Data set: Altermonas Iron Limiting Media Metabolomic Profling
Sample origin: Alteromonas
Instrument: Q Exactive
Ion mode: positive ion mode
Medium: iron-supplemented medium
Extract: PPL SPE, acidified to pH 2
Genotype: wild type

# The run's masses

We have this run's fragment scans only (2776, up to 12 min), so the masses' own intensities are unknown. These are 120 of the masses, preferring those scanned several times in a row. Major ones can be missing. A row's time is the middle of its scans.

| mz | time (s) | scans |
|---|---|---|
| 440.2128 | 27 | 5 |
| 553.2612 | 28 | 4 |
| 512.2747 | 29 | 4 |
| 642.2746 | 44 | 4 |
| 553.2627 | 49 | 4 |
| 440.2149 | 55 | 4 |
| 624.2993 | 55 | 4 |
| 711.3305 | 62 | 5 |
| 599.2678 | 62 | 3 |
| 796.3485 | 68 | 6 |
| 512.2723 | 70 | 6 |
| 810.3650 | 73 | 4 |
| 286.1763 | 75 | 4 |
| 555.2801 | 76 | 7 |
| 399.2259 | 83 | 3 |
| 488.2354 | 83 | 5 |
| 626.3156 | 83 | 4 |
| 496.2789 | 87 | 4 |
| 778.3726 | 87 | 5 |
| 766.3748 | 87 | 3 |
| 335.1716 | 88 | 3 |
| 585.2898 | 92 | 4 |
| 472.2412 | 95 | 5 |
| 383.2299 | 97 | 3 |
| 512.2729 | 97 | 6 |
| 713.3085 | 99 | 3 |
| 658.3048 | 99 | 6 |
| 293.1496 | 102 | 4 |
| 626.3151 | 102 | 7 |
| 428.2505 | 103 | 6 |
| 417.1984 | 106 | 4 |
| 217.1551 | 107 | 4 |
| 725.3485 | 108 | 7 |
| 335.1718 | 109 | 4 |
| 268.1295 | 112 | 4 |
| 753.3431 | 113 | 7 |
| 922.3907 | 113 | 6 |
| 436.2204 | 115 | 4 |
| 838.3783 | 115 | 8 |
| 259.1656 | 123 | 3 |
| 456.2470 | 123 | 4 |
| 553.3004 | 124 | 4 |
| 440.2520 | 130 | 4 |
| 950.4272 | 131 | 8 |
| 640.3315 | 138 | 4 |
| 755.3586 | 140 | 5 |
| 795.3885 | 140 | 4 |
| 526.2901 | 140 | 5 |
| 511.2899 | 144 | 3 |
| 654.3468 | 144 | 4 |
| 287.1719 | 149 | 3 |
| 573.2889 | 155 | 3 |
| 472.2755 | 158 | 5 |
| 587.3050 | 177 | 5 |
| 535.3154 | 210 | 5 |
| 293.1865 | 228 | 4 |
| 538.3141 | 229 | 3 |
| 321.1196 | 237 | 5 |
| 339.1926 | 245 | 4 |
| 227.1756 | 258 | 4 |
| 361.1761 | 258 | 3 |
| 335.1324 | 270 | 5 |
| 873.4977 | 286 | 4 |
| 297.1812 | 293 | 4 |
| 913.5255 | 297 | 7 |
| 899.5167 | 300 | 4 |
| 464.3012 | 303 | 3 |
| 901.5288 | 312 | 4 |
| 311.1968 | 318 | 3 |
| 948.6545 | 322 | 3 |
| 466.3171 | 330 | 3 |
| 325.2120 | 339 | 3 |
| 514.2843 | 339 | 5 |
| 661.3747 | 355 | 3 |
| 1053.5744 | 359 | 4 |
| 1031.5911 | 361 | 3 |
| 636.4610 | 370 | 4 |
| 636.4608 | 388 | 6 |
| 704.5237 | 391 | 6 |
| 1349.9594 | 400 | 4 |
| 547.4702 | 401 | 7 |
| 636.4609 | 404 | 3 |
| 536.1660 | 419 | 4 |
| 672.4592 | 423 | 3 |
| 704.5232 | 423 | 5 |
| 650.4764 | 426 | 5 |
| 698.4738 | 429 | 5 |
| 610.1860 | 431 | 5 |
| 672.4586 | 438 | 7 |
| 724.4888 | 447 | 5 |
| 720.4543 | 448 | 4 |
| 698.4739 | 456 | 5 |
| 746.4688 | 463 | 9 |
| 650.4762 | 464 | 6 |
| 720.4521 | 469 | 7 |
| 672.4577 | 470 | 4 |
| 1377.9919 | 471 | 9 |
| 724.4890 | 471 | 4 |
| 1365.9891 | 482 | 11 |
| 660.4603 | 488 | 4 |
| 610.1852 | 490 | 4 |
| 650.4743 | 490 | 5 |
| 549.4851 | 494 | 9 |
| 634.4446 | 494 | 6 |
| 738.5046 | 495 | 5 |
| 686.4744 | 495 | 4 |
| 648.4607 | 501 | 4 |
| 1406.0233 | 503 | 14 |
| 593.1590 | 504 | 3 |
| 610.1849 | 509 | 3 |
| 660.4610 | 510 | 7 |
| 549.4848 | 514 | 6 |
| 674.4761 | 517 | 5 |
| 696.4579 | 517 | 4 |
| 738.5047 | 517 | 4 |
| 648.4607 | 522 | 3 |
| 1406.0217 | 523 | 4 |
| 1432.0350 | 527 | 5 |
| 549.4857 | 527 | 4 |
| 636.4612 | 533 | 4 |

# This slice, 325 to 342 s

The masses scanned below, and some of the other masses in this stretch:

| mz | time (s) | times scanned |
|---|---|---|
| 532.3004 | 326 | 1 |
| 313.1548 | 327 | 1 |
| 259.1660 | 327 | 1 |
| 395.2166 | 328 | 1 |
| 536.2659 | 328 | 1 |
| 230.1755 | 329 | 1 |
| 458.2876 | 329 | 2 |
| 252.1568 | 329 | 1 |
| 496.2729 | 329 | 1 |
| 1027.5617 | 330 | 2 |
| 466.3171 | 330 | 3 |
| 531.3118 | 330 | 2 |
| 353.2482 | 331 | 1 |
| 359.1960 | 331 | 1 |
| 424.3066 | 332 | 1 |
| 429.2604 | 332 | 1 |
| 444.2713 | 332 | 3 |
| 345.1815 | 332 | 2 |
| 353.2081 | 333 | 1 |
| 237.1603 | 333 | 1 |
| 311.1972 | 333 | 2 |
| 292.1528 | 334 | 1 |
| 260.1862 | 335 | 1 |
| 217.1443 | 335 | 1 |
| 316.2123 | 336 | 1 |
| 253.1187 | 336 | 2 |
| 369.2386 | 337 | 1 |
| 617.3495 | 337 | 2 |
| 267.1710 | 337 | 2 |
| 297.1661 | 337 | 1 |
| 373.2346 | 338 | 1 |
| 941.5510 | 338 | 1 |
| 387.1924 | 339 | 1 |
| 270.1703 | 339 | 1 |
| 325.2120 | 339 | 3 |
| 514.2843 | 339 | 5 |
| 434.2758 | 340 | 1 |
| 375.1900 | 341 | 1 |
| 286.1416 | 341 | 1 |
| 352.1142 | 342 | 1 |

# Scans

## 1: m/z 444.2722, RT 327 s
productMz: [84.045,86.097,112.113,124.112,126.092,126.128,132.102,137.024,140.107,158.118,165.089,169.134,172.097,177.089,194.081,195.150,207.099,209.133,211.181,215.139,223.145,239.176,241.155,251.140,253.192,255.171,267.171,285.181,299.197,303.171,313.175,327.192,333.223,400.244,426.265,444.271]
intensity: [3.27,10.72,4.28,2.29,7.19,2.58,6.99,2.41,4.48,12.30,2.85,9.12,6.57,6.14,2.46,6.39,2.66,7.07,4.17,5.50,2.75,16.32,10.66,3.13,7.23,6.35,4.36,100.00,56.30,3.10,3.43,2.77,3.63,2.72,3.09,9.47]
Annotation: C21H38N3O7+; most likely C21H37N3O7 as [M+H]+. No structure assigned. (p = 0.85). Class: Carboxylic acids and derivatives.
Peak formulas, by exact mass:
- 86.097: C5H12N+
- 112.113: C7H14N+
- 126.092: C7H12NO+
- 132.102: C6H14NO2+
- 140.107: C8H14NO+
- 158.118: C8H16NO2+
- 169.134: C9H17N2O+
- 172.097: C8H14NO3+
- 195.150: C11H19N2O+
- 209.133: C16H17+
- 211.181: C12H23N2O+
- 215.139: C10H19N2O3+
- 239.176: C13H23N2O2+
- 241.155: C12H21N2O3+
- 253.192: C14H25N2O2+ (loss of C7H13NO5)
- 255.171: C13H23N2O3+ (loss of C8H15NO4)
- 267.171: C14H23N2O3+ (loss of C7H15NO4)
- 285.181: C14H25N2O4+ (loss of C7H13NO3)
- 299.197: C15H27N2O4+ (loss of C6H11NO3)
- 444.271: precursor

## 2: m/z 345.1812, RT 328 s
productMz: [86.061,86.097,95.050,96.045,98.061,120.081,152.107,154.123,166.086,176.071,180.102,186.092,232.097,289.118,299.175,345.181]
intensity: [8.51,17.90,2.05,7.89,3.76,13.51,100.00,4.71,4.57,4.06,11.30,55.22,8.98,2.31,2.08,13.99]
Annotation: C19H25N2O4+; most likely C19H24N2O4 as [M+H]+. No structure assigned. (p = 0.84). Class: Carboxylic acids and derivatives.
Peak formulas, by exact mass:
- 86.061: C4H8NO+
- 86.097: C5H12N+
- 96.045: C5H6NO+
- 120.081: C8H10N+
- 152.107: C9H14NO+ (loss of C10H11NO3)
- 154.123: C9H16NO+ (loss of C10H9NO3)
- 166.086: C9H12NO2+ (loss of C10H13NO2)
- 176.071: C10H10NO2+ (loss of C9H15NO2)
- 180.102: C10H14NO2+ (loss of C9H11NO2)
- 186.092: C12H12NO+ (loss of C7H13NO3)
- 232.097: C13H14NO3+ (loss of C6H11NO)
- 345.181: precursor

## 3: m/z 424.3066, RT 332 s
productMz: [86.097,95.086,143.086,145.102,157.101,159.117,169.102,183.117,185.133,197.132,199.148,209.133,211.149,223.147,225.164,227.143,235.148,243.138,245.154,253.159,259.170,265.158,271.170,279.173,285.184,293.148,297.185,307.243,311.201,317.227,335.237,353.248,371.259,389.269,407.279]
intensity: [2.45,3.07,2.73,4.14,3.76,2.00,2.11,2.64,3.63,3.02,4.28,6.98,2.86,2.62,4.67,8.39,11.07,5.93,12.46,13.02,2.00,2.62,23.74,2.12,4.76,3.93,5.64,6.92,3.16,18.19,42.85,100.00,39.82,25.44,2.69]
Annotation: [M+NH4]+ of C24H38O5; best candidate, uncertain: 7-Ketodeoxycholic acid, CC(CCC(=O)O)C1CCC2C3C(=O)CC4CC(O)CCC4(C)C3CC(O)C12C. (p = 0.66). Class: Steroids and steroid derivatives.
Peak formulas, by exact mass:
- 145.102: C11H13+
- 199.148: C15H19+
- 209.133: C16H17+
- 225.164: C17H21+
- 227.143: C16H19O+
- 307.243: C23H31+
- 335.237: C24H31O+
- 353.248: C24H33O2+
- 371.259: C24H35O3+ (loss of 2 H2O + NH3)
- 389.269: C24H37O4+ (loss of H2O + NH3)
Candidates for C24H38O5 [M+NH4]+, with the chance of each:
- 7-Ketodeoxycholic acid, CC(CCC(=O)O)C1CCC2C3C(=O)CC4CC(O)CCC4(C)C3CC(O)C12C 66%
- other 34%

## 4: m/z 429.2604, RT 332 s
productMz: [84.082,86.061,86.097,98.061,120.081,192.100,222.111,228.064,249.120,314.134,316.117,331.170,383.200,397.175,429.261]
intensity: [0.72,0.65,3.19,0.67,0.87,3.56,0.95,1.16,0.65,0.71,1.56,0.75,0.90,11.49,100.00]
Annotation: Comes out with scan 3, and together they fit one molecule, C24H38O5, as [M+NH4]+ there and [M+Na]+ here. Going by this scan only: Small ions: 120.081 C8H10N+, 98.061 C5H8NO+, 86.097 C5H12N+, 84.082 C5H10N+. Possible markers: 86.097 (leucine or isoleucine immonium). No formula scored well. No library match.

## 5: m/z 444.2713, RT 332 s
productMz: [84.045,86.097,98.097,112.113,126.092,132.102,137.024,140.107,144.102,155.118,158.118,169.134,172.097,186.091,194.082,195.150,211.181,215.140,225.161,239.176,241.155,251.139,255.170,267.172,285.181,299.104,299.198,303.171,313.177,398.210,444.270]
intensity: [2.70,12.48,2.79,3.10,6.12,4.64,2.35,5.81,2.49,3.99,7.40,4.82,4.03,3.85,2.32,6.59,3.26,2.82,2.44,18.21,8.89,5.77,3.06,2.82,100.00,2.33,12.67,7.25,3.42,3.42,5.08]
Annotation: C21H38N3O7+; most likely C21H37N3O7 as [M+H]+. No structure assigned. (p = 0.85). Class: Carboxylic acids and derivatives.
Peak formulas, by exact mass:
- 86.097: C5H12N+
- 126.092: C7H12NO+
- 132.102: C6H14NO2+
- 140.107: C8H14NO+
- 158.118: C8H16NO2+
- 169.134: C9H17N2O+
- 172.097: C8H14NO3+
- 195.150: C11H19N2O+
- 239.176: C13H23N2O2+
- 241.155: C12H21N2O3+
- 251.139: C13H19N2O3+ (loss of C8H19NO4)
- 285.181: C14H25N2O4+ (loss of C7H13NO3)
- 299.198: C15H27N2O4+ (loss of C6H11NO3)
- 444.270: precursor

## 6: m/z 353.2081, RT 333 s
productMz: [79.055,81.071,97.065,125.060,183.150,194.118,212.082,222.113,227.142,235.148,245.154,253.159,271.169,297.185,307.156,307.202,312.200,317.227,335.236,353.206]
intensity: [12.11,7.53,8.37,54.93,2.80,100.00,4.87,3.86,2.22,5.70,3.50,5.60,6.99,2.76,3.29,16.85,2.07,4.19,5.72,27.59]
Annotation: C18H29N2O5+; most likely C18H28N2O5 as [M+H]+. No structure assigned. (p = 0.93). Class: Carboxylic acids and derivatives.
Peak formulas, by exact mass:
- 79.055: C6H7+
- 81.071: C6H9+
- 97.065: C6H9O+
- 125.060: C7H9O2+
- 194.118: C11H16NO2+ (loss of C7H13NO3)
- 307.202: C17H27N2O3+ (loss of CH2O2)
- 353.206: precursor

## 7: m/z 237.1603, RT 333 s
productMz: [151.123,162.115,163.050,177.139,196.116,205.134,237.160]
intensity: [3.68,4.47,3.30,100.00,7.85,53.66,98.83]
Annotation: C13H21N2O2+; most likely C13H20N2O2 as [M+H]+. No structure assigned. (p = 0.74).
Peak formulas, by exact mass:
- 177.139: C11H17N2+ (loss of C2H4O2)
- 205.134: C12H17N2O+ (loss of CH4O)
- 237.160: precursor

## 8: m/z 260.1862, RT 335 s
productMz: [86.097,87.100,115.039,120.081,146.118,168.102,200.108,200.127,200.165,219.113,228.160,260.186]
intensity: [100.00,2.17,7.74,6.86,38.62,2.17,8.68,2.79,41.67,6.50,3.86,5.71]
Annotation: Composition C13H26NO4+; not identified further. (p = 1.00). Class: Carboxylic acids and derivatives.
Peak formulas, by exact mass:
- 86.097: C5H12N+ (loss of C8H14O4)
- 115.039: C5H7O3+ (loss of C8H19NO)
- 120.081: C8H10N+
- 146.118: C7H16NO2+ (loss of C6H10O2)
- 200.165: C11H22NO2+ (loss of C2H4O2)
- 260.186: precursor

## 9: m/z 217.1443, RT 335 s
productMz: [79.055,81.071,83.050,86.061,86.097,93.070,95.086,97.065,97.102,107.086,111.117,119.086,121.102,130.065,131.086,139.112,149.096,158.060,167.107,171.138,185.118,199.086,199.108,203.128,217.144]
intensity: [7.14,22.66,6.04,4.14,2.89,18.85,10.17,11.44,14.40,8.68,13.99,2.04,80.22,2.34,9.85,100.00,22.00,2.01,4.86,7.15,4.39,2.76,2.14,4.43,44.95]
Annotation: Neutral formula C11H20O4 ([M+H]+); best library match 10-Methoxy-10-oxodecanoic acid, SMILES O=C(O)CCCCCCCCC(=O)OC. In shorthand, FA 10:1;O2 methyl ester. Belongs to Organic acids and derivatives > Hydroxy acids and derivatives.
Peak formulas, by exact mass:
- 79.055: C6H7+
- 81.071: C6H9+ (loss of C5H12O4)
- 83.050: C5H7O+ (loss of C6H14O3)
- 93.070: C7H9+
- 95.086: C7H11+ (loss of C4H10O4)
- 97.065: C6H9O+ (loss of C5H12O3)
- 97.102: C7H13+ (loss of C4H8O4)
- 107.086: C8H11+
- 111.117: C8H15+ (loss of C3H6O4)
- 119.086: C9H11+
- 121.102: C9H13+
- 131.086: C10H11+
- 139.112: C9H15O+ (loss of C2H6O3)
- 149.096: C10H13O+
- 167.107: C10H15O2+
- 171.138: C10H19O2+ (loss of CH2O2)
- 185.118: C10H17O3+ (loss of CH4O)
- 203.128: C10H19O4+ (loss of CH2)
- 217.144: precursor

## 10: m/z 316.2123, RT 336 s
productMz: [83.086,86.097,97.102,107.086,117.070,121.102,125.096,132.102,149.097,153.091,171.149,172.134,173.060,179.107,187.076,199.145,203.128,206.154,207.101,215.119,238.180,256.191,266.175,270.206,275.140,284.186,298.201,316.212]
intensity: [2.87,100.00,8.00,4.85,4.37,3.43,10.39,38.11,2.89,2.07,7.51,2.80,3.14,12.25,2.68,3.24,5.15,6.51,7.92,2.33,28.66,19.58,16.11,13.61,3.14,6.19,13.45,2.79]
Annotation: C16H30NO5+; most likely C16H29NO5 as [M+H]+. No structure assigned. (p = 0.96).
Peak formulas, by exact mass:
- 86.097: C5H12N+
- 97.102: C7H13+
- 107.086: C8H11+
- 117.070: C9H9+
- 125.096: C8H13O+ (loss of C8H17NO4)
- 132.102: C6H14NO2+ (loss of C10H16O3)
- 203.128: C10H19O4+ (loss of C6H11NO)
- 206.154: C13H20NO+
- 238.180: C14H24NO2+ (loss of C2H6O3)
- 256.191: C14H26NO3+ (loss of C2H4O2)
- 266.175: C15H24NO3+
- 270.206: C15H28NO3+ (loss of CH2O2)
- 284.186: C15H26NO4+ (loss of CH4O)
- 298.201: C16H28NO4+ (loss of H2O)
- 316.212: precursor
Candidates for C16H29NO5 [M+H]+, with the chance of each:
- CC(C)CC(NC(=O)CCCCCCCCC(=O)O)C(=O)O (in silico) 13%
- CCC(C)C(NC(=O)CCCCCCCCC(=O)O)C(=O)O (in silico) 4%
- other 83%

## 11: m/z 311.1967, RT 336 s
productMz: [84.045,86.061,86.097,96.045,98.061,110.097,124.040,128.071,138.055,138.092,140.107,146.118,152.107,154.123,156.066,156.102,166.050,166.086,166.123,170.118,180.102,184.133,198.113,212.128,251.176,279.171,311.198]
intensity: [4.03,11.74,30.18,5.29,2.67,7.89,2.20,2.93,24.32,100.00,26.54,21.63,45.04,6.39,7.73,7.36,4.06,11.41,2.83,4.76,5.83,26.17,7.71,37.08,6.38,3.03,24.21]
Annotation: Composition C16H27N2O4+; not identified further. (p = 0.97).
Peak formulas, by exact mass:
- 84.045: C4H6NO+
- 86.061: C4H8NO+
- 86.097: C5H12N+
- 96.045: C5H6NO+
- 110.097: C7H12N+
- 138.055: C7H8NO2+ (loss of C9H19NO2)
- 138.092: C8H12NO+ (loss of C8H15NO3)
- 140.107: C8H14NO+ (loss of C8H13NO3)
- 146.118: C7H16NO2+ (loss of C9H11NO2)
- 152.107: C9H14NO+ (loss of C7H13NO3)
- 154.123: C9H16NO+ (loss of C7H11NO3)
- 156.066: C7H10NO3+ (loss of C9H17NO)
- 156.102: C8H14NO2+ (loss of C8H13NO2)
- 166.050: C8H8NO3+ (loss of C8H19NO)
- 166.086: C9H12NO2+ (loss of C7H15NO2)
- 170.118: C9H16NO2+ (loss of C7H11NO2)
- 180.102: C10H14NO2+ (loss of C6H13NO2)
- 184.133: C10H18NO2+ (loss of C6H9NO2)
- 198.113: C10H16NO3+ (loss of C6H11NO)
- 212.128: C11H18NO3+ (loss of C5H9NO)
- 251.176: C14H23N2O2+ (loss of C2H4O2)
- 311.198: precursor

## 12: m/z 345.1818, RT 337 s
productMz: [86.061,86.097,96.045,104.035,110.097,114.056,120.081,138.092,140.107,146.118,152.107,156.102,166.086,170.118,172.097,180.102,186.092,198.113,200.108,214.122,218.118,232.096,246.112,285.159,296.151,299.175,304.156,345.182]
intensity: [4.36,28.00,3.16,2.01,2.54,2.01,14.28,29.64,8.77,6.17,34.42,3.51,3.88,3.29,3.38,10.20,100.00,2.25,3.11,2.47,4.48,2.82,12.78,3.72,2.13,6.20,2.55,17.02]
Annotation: C19H25N2O4+; most likely C19H24N2O4 as [M+H]+. No structure assigned. (p = 0.80).
Peak formulas, by exact mass:
- 86.061: C4H8NO+
- 86.097: C5H12N+
- 120.081: C8H10N+
- 138.092: C8H12NO+
- 140.107: C8H14NO+
- 146.118: C7H16NO2+ (loss of C12H9NO2)
- 152.107: C9H14NO+ (loss of C10H11NO3)
- 180.102: C10H14NO2+ (loss of C9H11NO2)
- 186.092: C12H12NO+ (loss of C7H13NO3)
- 218.118: C13H16NO2+ (loss of C6H9NO2)
- 246.112: C14H16NO3+ (loss of C5H9NO)
- 299.175: C18H23N2O2+ (loss of CH2O2)
- 345.182: precursor

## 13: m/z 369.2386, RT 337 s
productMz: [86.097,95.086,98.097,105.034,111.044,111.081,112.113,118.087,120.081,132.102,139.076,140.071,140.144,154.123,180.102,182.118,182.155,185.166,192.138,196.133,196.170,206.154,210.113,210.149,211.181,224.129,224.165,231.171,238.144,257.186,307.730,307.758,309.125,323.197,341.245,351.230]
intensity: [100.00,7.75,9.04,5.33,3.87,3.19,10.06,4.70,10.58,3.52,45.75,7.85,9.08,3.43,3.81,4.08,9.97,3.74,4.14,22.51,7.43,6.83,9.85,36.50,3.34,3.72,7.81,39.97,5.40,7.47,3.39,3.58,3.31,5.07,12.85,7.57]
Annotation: Ion C19H33N2O5+; neutral C19H32N2O5, RDBE 5; structure open.
Peak formulas, by exact mass:
- 86.097: C5H12N+
- 95.086: C7H11+
- 98.097: C6H12N+
- 105.034: C7H5O+
- 112.113: C7H14N+
- 118.087: C5H12NO2+
- 120.081: C8H10N+
- 139.076: C8H11O2+
- 140.071: C7H10NO2+
- 140.144: C9H18N+
- 182.118: C10H16NO2+ (loss of C9H17NO3)
- 182.155: C11H20NO+ (loss of C8H13NO4)
- 192.138: C12H18NO+ (loss of C7H15NO4)
- 196.133: C11H18NO2+ (loss of C8H15NO3)
- 196.170: C12H22NO+ (loss of C7H11NO4)
- 206.154: C13H20NO+ (loss of C6H13NO4)
- 210.113: C11H16NO3+ (loss of C8H17NO2)
- 210.149: C12H20NO2+ (loss of C7H13NO3)
- 224.165: C13H22NO2+ (loss of C6H11NO3)
- 231.171: C11H23N2O3+ (loss of C8H10O2)
- 238.144: C13H20NO3+ (loss of C6H13NO2)
- 257.186: C13H25N2O3+ (loss of C6H8O2)
- 323.197: C17H27N2O4+ (loss of C2H6O)
- 341.245: C18H33N2O4+ (loss of CO)

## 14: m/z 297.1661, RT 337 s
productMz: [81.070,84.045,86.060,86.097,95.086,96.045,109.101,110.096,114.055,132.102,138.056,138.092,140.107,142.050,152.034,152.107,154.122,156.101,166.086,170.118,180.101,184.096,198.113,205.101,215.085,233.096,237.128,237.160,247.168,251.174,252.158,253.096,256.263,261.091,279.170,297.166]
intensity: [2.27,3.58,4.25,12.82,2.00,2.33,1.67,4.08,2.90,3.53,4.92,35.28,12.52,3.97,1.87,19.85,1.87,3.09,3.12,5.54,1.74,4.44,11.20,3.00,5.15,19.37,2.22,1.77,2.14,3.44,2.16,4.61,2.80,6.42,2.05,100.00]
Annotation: Small ions: 96.045 C5H6NO+, 95.086 C7H11+, 86.097 C5H12N+, 86.060 C4H8NO+, 84.045 C4H6NO+, 81.070 C6H9+. Possible markers: 86.097 (leucine or isoleucine immonium). No formula scored well. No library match.

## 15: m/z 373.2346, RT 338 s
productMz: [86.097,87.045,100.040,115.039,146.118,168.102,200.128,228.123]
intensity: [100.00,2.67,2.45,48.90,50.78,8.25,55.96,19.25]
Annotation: C18H33N2O6+; most likely C18H32N2O6 as [M+H]+. No structure assigned. (p = 0.98). Class: Carboxylic acids and derivatives.
Peak formulas, by exact mass:
- 86.097: C5H12N+
- 115.039: C5H7O3+
- 146.118: C7H16NO2+
- 168.102: C9H14NO2+
- 200.128: C10H18NO3+ (loss of C8H15NO3)
- 228.123: C11H18NO4+ (loss of C7H15NO2)

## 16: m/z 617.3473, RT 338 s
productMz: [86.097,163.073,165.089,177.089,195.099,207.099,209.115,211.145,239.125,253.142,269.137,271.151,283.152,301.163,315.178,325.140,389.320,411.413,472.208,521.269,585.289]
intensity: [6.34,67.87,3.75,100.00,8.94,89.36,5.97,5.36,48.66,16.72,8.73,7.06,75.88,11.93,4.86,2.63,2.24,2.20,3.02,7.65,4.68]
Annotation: Tentative composition C23H45N12O8+. (p = 0.60).
Peak formulas, by exact mass:
- 86.097: C5H12N+
- 163.073: C6H7N6+
- 177.089: C7H9N6+
- 195.099: C7H11N6O+
- 207.099: C8H11N6O+
- 209.115: C8H13N6O+
- 211.145: C11H19N2O2+
- 239.125: C9H15N6O2+
- 253.142: C10H17N6O2+
- 269.137: C10H17N6O3+
- 521.269: C20H33N12O5+
Candidates for C23H44N12O8 [M+H]+, with the chance of each:
- COCN(COC)c1nc(NCNc2nc(N(COC)COC)nc(N(COC)COC)n2)nc(N(COC)COC)n1 21%
- other 79%

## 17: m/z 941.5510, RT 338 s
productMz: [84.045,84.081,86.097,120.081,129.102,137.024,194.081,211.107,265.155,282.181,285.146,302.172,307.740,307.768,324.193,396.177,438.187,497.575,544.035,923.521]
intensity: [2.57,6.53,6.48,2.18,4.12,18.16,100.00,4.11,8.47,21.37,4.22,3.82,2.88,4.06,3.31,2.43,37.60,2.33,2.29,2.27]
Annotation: Small ions: 86.097 C5H12N+, 84.081 C5H10N+. No formula scored well. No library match.

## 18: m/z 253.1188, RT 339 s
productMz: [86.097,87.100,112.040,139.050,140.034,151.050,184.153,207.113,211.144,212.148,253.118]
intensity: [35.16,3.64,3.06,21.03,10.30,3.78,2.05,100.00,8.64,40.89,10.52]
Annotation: C12H17N2O4+; most likely C12H16N2O4 as [M+H]+. No structure assigned. (p = 0.96).
Peak formulas, by exact mass:
- 86.097: C5H12N+ (loss of C7H5NO4)
- 139.050: C6H7N2O2+ (loss of C6H10O2)
- 140.034: C6H6NO3+ (loss of C6H11NO)
- 207.113: C11H15N2O2+ (loss of CH2O2)
- 253.118: precursor
Candidates for C12H16N2O4 [M+H]+, with the chance of each:
- CCC(C)C(NC(=O)c1ncccc1O)C(=O)O 16%
- other 84%

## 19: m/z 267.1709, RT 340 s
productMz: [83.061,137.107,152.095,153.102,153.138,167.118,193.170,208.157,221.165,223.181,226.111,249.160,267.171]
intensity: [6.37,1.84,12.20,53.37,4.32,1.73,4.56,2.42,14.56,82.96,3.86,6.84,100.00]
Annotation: C14H23N2O3+; most likely C14H22N2O3 as [M+H]+. No structure assigned. (p = 0.86).
Peak formulas, by exact mass:
- 83.061: C4H7N2+ (loss of C10H16O3)
- 152.095: C8H12N2O+•
- 153.102: C8H13N2O+ (loss of C6H10O2)
- 153.138: C9H17N2+ (loss of C5H6O3)
- 193.170: C12H21N2+ (loss of C2H2O3)
- 221.165: C13H21N2O+ (loss of CH2O2)
- 223.181: C13H23N2O+ (loss of CO2)
- 249.160: C14H21N2O2+ (loss of H2O)
- 267.171: precursor

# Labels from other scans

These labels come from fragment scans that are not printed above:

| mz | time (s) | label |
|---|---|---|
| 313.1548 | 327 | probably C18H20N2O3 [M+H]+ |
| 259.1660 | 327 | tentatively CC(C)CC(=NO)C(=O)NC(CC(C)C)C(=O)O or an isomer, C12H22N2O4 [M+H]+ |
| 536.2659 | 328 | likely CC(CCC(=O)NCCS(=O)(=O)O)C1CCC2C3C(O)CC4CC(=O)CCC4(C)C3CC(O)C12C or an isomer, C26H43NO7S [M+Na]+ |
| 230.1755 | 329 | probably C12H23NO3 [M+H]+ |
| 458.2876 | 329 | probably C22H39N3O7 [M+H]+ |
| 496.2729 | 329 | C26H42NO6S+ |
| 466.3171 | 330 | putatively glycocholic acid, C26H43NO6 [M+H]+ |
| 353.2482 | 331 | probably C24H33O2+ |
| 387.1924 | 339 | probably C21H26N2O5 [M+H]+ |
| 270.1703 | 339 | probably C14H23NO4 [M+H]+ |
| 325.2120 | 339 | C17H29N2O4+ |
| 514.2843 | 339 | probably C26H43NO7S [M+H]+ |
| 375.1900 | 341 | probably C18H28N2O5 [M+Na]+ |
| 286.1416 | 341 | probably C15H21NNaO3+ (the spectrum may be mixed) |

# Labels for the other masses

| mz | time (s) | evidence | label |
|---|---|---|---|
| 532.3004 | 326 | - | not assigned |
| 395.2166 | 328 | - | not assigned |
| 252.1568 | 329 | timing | probably [M+Na]+ of the molecule that gives 230.1755 (C12H23NO3) |
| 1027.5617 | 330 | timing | probably [2M+H]+ of the molecule that gives 536.2659 (C26H43NO7S) |
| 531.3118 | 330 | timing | probably [M+NH4]+ of the molecule that gives 536.2659 (C26H43NO7S) |
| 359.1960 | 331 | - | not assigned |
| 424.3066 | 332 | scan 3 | tentatively 7-Ketodeoxycholic acid, C24H38O5 [M+NH4]+ |
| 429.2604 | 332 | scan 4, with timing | probably [M+Na]+ of the molecule that gives 424.3066 (tentatively 7-Ketodeoxycholic acid) |
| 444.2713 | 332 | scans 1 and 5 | probably C21H37N3O7 [M+H]+ |
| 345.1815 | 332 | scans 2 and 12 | probably C19H24N2O4 [M+H]+ |
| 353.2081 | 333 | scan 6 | probably C18H28N2O5 [M+H]+ |
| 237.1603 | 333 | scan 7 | probably C13H20N2O2 [M+H]+ |
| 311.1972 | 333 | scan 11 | C16H27N2O4+ |
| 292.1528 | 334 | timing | probably [M+Na]+ of the molecule that gives 270.1703 (C14H23NO4) |
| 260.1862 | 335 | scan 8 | C13H26NO4+ |
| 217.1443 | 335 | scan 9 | putatively 10-Methoxy-10-oxodecanoic acid, C11H20O4 [M+H]+, usually a lab contaminant |
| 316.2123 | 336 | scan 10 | probably C16H29NO5 [M+H]+ |
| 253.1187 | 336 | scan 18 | probably C12H16N2O4 [M+H]+ |
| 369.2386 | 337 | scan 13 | C19H33N2O5+ |
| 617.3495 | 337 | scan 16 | tentatively C23H45N12O8+ |
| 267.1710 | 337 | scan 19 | probably C14H22N2O3 [M+H]+ |
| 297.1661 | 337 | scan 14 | not assigned |
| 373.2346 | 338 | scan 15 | probably C18H32N2O6 [M+H]+ |
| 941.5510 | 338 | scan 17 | not assigned |
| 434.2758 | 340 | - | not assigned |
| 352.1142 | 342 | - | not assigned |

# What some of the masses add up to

- At 328 s, 3 masses probably come from one molecule, likely CC(CCC(=O)NCCS(=O)(=O)O)C1CCC2C3C(O)CC4CC(=O)CCC4(C)C3CC(O)C12C or an isomer (C26H43NO7S): 536.2659 [M+Na]+, 531.3118 [M+NH4]+ and 1027.5617 [2M+H]+.
- At 329 s, 2 masses probably come from one molecule, C12H23NO3: 230.1755 [M+H]+ and 252.1568 [M+Na]+.
- At 332 s, 2 masses probably come from one molecule, tentatively 7-Ketodeoxycholic acid (C24H38O5): 424.3066 [M+NH4]+ and 429.2604 [M+Na]+.
- At 339 s, 2 masses probably come from one molecule, C14H23NO4: 270.1703 [M+H]+ and 292.1528 [M+Na]+.